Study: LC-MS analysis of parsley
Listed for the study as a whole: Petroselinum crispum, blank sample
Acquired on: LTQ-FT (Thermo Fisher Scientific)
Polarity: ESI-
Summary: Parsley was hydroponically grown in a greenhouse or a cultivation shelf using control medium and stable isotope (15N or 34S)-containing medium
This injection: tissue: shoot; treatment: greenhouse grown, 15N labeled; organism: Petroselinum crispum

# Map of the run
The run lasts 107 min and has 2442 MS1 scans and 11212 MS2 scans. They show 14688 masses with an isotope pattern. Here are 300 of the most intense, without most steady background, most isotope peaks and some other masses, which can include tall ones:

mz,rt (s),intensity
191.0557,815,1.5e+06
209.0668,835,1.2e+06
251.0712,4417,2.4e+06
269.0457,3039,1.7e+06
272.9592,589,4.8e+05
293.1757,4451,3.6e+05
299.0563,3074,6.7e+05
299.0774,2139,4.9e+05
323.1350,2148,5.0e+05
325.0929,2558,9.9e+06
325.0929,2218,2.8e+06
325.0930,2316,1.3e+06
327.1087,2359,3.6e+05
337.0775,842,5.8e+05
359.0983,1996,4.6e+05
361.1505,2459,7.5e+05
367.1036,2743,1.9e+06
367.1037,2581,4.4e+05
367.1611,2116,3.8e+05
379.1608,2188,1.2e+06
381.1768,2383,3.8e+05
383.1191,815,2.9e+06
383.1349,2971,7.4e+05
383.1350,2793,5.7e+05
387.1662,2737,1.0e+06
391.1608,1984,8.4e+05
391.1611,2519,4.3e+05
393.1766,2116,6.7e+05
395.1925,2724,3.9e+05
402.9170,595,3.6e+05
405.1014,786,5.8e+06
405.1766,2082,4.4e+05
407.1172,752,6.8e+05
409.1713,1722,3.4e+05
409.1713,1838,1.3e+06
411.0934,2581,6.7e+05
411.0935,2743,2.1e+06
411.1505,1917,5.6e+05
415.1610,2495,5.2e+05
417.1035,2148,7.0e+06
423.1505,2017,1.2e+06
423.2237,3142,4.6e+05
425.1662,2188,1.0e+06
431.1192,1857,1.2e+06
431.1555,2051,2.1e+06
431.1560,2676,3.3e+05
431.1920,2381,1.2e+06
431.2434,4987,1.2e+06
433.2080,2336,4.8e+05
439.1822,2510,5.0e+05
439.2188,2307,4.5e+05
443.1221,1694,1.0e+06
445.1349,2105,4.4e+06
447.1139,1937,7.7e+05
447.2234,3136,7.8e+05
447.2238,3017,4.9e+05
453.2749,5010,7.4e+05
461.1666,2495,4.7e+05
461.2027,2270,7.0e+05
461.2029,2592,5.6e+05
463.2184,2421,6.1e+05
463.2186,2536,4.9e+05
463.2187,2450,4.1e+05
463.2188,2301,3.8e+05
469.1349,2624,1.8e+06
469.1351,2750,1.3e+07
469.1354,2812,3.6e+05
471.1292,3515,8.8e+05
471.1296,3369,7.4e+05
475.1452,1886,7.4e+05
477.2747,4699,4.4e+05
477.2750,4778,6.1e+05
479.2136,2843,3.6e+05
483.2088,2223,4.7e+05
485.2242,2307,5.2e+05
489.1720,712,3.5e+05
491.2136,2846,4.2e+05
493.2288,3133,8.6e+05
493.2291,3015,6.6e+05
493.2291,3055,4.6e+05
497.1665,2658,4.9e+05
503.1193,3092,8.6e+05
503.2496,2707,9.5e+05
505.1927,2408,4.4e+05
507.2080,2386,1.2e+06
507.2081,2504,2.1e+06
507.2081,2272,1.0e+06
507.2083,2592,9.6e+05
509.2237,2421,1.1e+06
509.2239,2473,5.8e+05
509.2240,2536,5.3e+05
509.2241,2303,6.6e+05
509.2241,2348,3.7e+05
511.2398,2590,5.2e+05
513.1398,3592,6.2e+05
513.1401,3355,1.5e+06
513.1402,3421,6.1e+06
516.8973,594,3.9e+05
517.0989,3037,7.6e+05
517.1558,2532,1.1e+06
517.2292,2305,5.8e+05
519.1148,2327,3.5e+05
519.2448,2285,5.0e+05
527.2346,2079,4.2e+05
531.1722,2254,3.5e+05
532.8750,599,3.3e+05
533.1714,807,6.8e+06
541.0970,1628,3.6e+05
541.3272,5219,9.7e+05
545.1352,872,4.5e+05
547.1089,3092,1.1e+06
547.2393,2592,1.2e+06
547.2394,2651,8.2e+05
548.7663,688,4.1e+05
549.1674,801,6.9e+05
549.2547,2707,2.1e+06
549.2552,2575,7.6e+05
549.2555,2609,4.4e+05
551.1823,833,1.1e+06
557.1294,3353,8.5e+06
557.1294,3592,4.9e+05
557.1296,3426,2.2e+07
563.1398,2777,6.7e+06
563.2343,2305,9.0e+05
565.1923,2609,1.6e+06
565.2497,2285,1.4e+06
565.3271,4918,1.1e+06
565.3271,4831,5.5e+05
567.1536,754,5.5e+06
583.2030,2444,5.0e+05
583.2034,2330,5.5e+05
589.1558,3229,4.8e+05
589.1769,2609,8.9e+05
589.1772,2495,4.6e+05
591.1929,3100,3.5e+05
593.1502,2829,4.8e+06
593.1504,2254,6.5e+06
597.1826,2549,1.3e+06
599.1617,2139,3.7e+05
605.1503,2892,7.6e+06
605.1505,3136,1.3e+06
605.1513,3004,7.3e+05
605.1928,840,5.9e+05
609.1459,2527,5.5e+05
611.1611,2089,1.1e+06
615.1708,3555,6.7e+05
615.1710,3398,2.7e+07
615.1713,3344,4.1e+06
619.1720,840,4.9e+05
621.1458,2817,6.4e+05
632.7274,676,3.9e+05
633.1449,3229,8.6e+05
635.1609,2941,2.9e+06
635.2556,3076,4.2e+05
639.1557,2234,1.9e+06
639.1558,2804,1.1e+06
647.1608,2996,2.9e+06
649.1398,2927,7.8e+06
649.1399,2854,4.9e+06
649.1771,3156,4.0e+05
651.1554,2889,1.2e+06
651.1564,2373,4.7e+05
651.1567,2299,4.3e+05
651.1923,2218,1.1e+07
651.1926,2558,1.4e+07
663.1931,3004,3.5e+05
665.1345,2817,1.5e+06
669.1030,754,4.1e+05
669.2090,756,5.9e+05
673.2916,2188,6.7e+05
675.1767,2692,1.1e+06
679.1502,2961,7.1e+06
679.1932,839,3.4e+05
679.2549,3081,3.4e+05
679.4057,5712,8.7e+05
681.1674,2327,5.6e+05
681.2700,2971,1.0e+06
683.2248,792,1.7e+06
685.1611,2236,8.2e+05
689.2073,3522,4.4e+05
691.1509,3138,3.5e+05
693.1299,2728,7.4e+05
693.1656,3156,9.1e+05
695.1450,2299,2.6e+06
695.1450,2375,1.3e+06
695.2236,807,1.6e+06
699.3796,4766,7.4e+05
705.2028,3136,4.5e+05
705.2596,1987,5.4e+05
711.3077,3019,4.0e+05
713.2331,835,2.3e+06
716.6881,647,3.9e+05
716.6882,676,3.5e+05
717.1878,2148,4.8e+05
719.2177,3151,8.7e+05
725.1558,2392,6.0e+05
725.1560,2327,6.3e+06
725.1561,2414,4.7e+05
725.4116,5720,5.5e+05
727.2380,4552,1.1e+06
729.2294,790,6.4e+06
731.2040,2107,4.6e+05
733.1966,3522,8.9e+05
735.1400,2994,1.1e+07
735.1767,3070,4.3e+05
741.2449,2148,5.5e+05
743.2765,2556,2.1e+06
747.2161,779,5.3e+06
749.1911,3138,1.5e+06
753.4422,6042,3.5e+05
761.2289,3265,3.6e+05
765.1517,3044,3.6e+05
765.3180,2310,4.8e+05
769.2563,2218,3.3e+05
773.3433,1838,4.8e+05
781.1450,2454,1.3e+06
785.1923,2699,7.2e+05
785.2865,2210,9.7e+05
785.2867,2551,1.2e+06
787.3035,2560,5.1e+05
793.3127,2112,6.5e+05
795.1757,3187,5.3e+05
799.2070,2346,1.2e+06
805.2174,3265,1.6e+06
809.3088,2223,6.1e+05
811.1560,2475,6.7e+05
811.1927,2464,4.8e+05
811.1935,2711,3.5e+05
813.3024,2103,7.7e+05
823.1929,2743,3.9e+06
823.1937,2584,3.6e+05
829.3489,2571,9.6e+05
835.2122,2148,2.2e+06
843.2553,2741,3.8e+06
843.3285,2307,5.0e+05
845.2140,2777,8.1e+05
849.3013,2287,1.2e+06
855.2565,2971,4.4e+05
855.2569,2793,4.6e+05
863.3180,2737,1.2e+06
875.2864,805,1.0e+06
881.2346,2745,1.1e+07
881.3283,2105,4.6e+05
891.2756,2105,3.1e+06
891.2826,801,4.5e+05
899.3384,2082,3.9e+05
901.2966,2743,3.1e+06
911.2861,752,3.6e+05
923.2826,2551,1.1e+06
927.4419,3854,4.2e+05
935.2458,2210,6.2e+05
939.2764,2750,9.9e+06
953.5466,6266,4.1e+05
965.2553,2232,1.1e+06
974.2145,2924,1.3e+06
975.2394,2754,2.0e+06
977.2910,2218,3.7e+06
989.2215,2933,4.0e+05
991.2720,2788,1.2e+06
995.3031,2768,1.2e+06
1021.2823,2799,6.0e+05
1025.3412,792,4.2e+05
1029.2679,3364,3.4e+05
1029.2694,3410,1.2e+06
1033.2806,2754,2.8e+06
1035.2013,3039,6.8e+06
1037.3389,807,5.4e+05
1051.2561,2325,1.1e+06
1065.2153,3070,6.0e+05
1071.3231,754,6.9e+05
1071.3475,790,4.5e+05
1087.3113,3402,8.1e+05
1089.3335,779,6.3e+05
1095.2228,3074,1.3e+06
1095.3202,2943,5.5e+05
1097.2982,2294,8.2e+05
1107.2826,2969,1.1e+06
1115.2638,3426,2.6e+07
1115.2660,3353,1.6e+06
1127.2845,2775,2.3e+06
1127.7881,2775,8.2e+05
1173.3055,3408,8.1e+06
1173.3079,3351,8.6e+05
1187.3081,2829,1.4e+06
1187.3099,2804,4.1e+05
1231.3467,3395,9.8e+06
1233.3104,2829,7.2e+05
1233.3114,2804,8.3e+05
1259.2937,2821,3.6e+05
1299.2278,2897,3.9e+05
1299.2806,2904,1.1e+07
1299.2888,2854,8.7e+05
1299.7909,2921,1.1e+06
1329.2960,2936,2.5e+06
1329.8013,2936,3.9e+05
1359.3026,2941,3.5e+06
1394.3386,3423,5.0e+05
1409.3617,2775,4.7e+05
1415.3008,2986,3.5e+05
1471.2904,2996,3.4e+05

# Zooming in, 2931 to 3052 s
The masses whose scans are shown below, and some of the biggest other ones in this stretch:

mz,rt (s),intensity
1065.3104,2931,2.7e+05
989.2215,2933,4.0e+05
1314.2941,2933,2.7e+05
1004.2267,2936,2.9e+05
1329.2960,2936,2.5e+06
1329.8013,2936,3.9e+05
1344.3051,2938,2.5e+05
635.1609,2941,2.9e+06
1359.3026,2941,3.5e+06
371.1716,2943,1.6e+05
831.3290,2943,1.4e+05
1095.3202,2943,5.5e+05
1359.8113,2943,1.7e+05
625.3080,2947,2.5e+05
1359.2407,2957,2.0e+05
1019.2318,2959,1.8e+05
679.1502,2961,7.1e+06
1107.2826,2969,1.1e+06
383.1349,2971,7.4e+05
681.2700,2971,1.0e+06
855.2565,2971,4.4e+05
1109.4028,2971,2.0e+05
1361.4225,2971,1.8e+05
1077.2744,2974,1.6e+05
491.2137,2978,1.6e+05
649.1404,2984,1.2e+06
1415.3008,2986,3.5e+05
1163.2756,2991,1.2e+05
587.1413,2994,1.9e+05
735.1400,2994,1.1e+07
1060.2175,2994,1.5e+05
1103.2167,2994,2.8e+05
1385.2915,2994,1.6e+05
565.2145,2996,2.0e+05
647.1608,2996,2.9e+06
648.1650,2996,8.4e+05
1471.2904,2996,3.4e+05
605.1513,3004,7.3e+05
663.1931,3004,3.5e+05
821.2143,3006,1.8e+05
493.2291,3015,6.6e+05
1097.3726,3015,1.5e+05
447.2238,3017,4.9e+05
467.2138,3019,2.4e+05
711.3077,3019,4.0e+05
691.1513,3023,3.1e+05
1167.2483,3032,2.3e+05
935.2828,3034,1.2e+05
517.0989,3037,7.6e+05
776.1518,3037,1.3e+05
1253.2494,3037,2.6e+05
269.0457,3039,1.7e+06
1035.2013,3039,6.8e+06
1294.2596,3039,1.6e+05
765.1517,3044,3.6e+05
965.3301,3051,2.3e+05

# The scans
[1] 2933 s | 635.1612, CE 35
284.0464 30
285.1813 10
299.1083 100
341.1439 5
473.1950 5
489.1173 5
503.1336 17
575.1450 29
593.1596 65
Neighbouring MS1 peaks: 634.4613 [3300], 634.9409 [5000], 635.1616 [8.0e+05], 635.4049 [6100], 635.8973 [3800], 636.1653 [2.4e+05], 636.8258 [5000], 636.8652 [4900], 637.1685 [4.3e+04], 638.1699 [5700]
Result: Ion formula probably C29H31O16-.

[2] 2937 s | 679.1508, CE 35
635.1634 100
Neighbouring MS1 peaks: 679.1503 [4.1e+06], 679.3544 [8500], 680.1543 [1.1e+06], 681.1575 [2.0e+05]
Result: The ion is C30H31O18-. Confidence 0.91.
Fragment ions:
- 635.1634 = C29H31O16-

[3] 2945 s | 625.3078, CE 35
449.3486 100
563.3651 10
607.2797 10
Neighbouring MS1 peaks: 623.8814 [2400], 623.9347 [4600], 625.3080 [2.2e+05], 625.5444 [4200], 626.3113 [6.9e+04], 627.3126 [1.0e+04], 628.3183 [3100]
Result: Formula candidates: C28H49O15-, score 0.71.

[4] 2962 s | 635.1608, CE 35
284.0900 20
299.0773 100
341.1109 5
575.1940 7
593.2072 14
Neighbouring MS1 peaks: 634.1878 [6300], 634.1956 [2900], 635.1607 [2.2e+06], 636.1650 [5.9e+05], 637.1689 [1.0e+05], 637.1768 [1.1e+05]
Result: Ion formula probably C29H31O16-. A better scan would help confirm this. Confidence 0.90.
Fragment ions:
- 284.0900 = C13H16O7-•
- 299.0773 = C13H15O8-

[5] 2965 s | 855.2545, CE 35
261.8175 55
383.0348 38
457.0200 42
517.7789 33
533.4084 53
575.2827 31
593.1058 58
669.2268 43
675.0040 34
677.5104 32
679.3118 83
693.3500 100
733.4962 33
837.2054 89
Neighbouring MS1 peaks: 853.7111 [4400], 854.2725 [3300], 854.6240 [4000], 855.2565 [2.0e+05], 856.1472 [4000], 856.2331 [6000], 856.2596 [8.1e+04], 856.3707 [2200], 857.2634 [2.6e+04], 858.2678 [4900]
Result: Ion formula probably C38H47O22-. A better scan would help confirm this. Much of the strong signal is not assigned to this ion.

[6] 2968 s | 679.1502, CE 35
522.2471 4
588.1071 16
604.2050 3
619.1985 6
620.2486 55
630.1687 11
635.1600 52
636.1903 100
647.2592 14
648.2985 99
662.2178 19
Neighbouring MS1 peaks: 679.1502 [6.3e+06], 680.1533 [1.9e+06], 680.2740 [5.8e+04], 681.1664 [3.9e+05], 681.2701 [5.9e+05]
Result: Ion formula probably C30H31O18-. A better scan would help confirm this. Much of the strong signal is not assigned to this ion.

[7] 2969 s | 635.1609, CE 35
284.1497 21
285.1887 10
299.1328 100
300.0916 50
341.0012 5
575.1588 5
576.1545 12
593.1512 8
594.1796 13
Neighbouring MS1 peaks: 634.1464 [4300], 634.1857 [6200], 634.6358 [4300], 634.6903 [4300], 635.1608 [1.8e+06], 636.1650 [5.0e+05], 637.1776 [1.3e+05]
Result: Ion formula probably C29H31O16-. A better scan would help confirm this.

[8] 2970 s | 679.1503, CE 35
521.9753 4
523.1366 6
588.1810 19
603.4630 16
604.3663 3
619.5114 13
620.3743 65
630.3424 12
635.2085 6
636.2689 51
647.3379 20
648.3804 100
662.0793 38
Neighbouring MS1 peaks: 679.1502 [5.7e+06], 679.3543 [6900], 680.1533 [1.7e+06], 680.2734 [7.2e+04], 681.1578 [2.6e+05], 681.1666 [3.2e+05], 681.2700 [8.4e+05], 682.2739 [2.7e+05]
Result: Ion formula probably C30H31O18-. A better scan would help confirm this. Much of the strong signal is not assigned to this ion.

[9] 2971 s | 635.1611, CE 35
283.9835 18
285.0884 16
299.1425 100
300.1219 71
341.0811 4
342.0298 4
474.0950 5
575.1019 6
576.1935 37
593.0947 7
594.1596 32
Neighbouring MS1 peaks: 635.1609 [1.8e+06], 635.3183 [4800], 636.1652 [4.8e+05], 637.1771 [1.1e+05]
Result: Ion formula probably C29H31O16-. A better scan would help confirm this.

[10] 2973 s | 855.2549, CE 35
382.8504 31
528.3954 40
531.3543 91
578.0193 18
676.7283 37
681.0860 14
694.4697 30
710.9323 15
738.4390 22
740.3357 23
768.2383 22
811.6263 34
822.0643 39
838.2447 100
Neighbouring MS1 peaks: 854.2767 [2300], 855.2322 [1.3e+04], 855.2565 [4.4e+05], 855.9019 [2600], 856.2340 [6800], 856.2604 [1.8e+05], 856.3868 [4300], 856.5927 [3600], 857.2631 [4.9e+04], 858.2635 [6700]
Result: Ion formula probably C38H47O22-. A better scan would help confirm this. Much of the strong signal is not assigned to this ion.

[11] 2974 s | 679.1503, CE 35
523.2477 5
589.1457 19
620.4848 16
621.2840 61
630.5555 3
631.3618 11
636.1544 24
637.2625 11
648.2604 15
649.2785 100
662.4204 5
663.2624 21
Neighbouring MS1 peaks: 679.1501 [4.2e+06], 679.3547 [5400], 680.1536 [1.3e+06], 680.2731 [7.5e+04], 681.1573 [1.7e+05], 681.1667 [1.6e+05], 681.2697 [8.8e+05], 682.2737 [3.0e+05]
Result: Ion formula probably C30H31O18-. A better scan would help confirm this. Much of the strong signal is not assigned to this ion.

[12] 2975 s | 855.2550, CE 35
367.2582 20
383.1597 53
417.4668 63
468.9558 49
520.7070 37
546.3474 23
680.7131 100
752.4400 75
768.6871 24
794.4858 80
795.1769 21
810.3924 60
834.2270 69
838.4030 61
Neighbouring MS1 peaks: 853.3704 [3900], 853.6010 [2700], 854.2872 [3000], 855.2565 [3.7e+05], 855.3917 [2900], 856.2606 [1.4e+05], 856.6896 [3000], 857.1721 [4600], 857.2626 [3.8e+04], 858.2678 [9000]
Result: Ion formula probably C38H47O22-. A better scan would help confirm this. Much of the strong signal is not assigned to this ion.

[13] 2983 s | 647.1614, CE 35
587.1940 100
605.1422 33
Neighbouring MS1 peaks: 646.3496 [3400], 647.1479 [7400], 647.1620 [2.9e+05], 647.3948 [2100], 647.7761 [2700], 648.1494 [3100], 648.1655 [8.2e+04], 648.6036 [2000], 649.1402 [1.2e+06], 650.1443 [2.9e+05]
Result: The ion is C30H31O16-. A better scan would help confirm this. Much of the strong signal is not assigned to this ion.

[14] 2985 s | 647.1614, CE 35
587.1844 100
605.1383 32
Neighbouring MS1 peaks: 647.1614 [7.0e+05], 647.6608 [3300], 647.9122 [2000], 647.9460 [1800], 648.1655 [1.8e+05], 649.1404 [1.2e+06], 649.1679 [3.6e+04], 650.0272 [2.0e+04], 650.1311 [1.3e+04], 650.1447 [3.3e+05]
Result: The ion is C30H31O16-. A better scan would help confirm this. Much of the strong signal is not assigned to this ion.

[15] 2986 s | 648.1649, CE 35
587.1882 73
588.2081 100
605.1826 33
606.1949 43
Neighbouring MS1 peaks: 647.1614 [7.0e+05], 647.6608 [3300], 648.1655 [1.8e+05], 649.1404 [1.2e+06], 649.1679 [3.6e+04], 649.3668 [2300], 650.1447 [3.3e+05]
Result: The ion is C30H31O16-. The selected precursor is its M+1 isotope peak.

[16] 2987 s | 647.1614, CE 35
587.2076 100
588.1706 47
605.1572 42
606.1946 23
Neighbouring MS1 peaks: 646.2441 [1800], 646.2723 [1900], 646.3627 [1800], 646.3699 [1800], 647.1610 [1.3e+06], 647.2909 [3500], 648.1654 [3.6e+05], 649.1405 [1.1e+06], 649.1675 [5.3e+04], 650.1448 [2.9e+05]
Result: The ion is C30H31O16-. A better scan would help confirm this. Much of the strong signal is not assigned to this ion.

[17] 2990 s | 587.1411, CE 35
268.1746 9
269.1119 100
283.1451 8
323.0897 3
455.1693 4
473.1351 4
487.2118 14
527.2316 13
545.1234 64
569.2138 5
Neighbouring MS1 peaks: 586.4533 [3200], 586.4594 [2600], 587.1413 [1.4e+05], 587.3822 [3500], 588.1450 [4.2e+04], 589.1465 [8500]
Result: Ion formula probably C28H27O14-. This ion alone may not settle the call. Much of the strong signal is not assigned to this ion.

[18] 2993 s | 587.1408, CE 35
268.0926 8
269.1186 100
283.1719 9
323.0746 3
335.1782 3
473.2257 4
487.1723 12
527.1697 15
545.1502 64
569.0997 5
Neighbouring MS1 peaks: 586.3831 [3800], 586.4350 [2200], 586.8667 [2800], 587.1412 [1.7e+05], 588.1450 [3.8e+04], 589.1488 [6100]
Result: Ion formula probably C28H27O14-. This ion alone may not settle the call. Confidence 0.66.
Fragment ions:
- 269.1186 = C17H17O3-

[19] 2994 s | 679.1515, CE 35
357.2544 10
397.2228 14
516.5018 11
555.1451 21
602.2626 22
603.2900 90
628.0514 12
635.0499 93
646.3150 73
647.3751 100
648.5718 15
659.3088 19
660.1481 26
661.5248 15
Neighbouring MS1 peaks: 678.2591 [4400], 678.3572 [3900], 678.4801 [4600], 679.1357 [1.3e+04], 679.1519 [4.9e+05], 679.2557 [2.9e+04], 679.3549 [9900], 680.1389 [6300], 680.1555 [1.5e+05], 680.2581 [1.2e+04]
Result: Ion formula probably C30H31O18-. A better scan would help confirm this. Much of the strong signal is not assigned to this ion.

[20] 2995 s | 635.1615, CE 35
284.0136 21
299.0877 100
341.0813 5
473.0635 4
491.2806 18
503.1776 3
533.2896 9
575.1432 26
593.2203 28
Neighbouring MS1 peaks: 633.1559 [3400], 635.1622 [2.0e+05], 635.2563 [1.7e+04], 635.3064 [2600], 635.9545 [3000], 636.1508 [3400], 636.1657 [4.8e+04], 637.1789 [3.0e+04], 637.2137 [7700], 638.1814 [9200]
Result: Ion formula probably C29H31O16-. Confidence 0.68.
Fragment ions:
- 341.0813 = C22H13O4-
- 575.1432 = C27H27O14-

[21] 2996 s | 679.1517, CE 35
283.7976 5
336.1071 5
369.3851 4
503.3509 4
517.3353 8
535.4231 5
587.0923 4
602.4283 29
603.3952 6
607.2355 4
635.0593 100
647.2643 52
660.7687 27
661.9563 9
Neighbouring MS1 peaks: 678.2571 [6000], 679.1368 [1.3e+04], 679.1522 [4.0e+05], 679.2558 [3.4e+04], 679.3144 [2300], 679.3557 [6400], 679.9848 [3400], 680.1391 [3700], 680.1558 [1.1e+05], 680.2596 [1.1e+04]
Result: Ion formula probably C30H31O18-. A better scan would help confirm this. Much of the strong signal is not assigned to this ion.

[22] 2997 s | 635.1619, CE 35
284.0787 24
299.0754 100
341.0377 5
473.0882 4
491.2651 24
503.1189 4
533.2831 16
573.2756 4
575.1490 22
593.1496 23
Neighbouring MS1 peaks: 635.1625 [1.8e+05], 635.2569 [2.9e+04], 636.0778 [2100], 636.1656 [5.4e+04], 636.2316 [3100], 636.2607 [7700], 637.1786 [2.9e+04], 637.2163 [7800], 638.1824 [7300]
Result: Ion formula probably C29H31O16-. A better scan would help confirm this.

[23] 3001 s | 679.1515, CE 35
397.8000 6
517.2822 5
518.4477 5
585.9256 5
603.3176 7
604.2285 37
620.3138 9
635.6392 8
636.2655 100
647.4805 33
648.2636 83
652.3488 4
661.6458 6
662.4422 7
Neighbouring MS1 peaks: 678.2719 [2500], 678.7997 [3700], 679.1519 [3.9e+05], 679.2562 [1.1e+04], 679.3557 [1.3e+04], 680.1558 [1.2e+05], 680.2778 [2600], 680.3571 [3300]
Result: Ion formula probably C30H31O18-. Much of the strong signal is not assigned to this ion.

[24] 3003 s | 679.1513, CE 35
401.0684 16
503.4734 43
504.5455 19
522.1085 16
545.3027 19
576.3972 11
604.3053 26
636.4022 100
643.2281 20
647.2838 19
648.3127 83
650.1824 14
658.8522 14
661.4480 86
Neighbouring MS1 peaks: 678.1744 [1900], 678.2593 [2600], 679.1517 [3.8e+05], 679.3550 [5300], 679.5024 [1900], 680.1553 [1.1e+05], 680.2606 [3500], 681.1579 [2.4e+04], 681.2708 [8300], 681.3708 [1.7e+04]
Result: Ion formula probably C30H31O18-. A better scan would help confirm this. Much of the strong signal is not assigned to this ion.

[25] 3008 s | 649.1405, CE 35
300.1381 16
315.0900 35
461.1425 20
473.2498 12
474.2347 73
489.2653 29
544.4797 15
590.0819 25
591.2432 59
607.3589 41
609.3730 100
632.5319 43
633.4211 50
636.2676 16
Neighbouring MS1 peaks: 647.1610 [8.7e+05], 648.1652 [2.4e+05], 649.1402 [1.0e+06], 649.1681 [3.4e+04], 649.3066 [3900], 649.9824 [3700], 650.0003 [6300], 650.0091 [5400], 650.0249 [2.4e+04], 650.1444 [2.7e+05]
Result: Ion formula probably C29H29O17-. Much of the strong signal is not assigned to this ion.

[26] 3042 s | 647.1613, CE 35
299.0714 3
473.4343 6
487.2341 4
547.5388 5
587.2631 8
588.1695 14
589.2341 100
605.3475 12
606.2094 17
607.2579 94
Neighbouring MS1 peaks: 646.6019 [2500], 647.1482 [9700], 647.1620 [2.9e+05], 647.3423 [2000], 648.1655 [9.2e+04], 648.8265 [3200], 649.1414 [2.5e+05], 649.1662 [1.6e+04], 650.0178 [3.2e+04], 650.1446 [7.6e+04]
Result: Ion formula probably C30H31O16-. A better scan would help confirm this. Much of the strong signal is not assigned to this ion.

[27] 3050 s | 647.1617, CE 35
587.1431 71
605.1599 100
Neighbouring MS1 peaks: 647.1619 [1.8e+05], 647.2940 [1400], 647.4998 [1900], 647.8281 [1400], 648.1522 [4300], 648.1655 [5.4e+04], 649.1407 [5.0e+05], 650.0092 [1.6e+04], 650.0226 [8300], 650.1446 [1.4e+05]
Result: Ion formula probably C30H31O16-. Much of the strong signal is not assigned to this ion.

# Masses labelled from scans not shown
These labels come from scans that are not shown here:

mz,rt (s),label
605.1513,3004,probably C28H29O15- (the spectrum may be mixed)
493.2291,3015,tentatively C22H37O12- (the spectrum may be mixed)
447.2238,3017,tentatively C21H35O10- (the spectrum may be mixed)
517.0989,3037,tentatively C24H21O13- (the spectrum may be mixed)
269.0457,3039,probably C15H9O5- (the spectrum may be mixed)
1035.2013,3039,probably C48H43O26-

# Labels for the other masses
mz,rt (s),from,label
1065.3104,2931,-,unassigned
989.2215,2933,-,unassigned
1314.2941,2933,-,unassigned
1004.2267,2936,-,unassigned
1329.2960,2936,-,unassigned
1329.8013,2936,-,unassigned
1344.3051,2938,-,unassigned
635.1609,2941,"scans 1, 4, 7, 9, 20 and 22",tentatively C29H31O16-
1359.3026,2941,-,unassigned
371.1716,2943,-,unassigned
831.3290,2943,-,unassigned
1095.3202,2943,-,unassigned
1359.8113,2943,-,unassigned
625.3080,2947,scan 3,unassigned
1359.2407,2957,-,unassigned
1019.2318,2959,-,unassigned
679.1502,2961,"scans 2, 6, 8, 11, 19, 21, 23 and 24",C30H31O18-
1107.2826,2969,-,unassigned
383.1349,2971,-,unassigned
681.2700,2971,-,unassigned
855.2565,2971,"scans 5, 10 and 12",tentatively C38H47O22- (the spectrum may be mixed)
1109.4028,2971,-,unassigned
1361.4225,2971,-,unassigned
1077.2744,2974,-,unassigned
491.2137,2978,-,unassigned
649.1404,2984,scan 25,tentatively C29H29O17- (the spectrum may be mixed)
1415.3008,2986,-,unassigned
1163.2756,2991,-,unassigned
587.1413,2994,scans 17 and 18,tentatively C28H27O14- (the spectrum may be mixed)
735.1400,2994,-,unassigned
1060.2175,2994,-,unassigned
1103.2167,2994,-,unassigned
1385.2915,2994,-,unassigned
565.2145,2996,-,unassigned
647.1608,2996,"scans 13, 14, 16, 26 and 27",probably C30H31O16- (the spectrum may be mixed)
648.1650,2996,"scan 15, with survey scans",probably an isotope peak of 647.1608
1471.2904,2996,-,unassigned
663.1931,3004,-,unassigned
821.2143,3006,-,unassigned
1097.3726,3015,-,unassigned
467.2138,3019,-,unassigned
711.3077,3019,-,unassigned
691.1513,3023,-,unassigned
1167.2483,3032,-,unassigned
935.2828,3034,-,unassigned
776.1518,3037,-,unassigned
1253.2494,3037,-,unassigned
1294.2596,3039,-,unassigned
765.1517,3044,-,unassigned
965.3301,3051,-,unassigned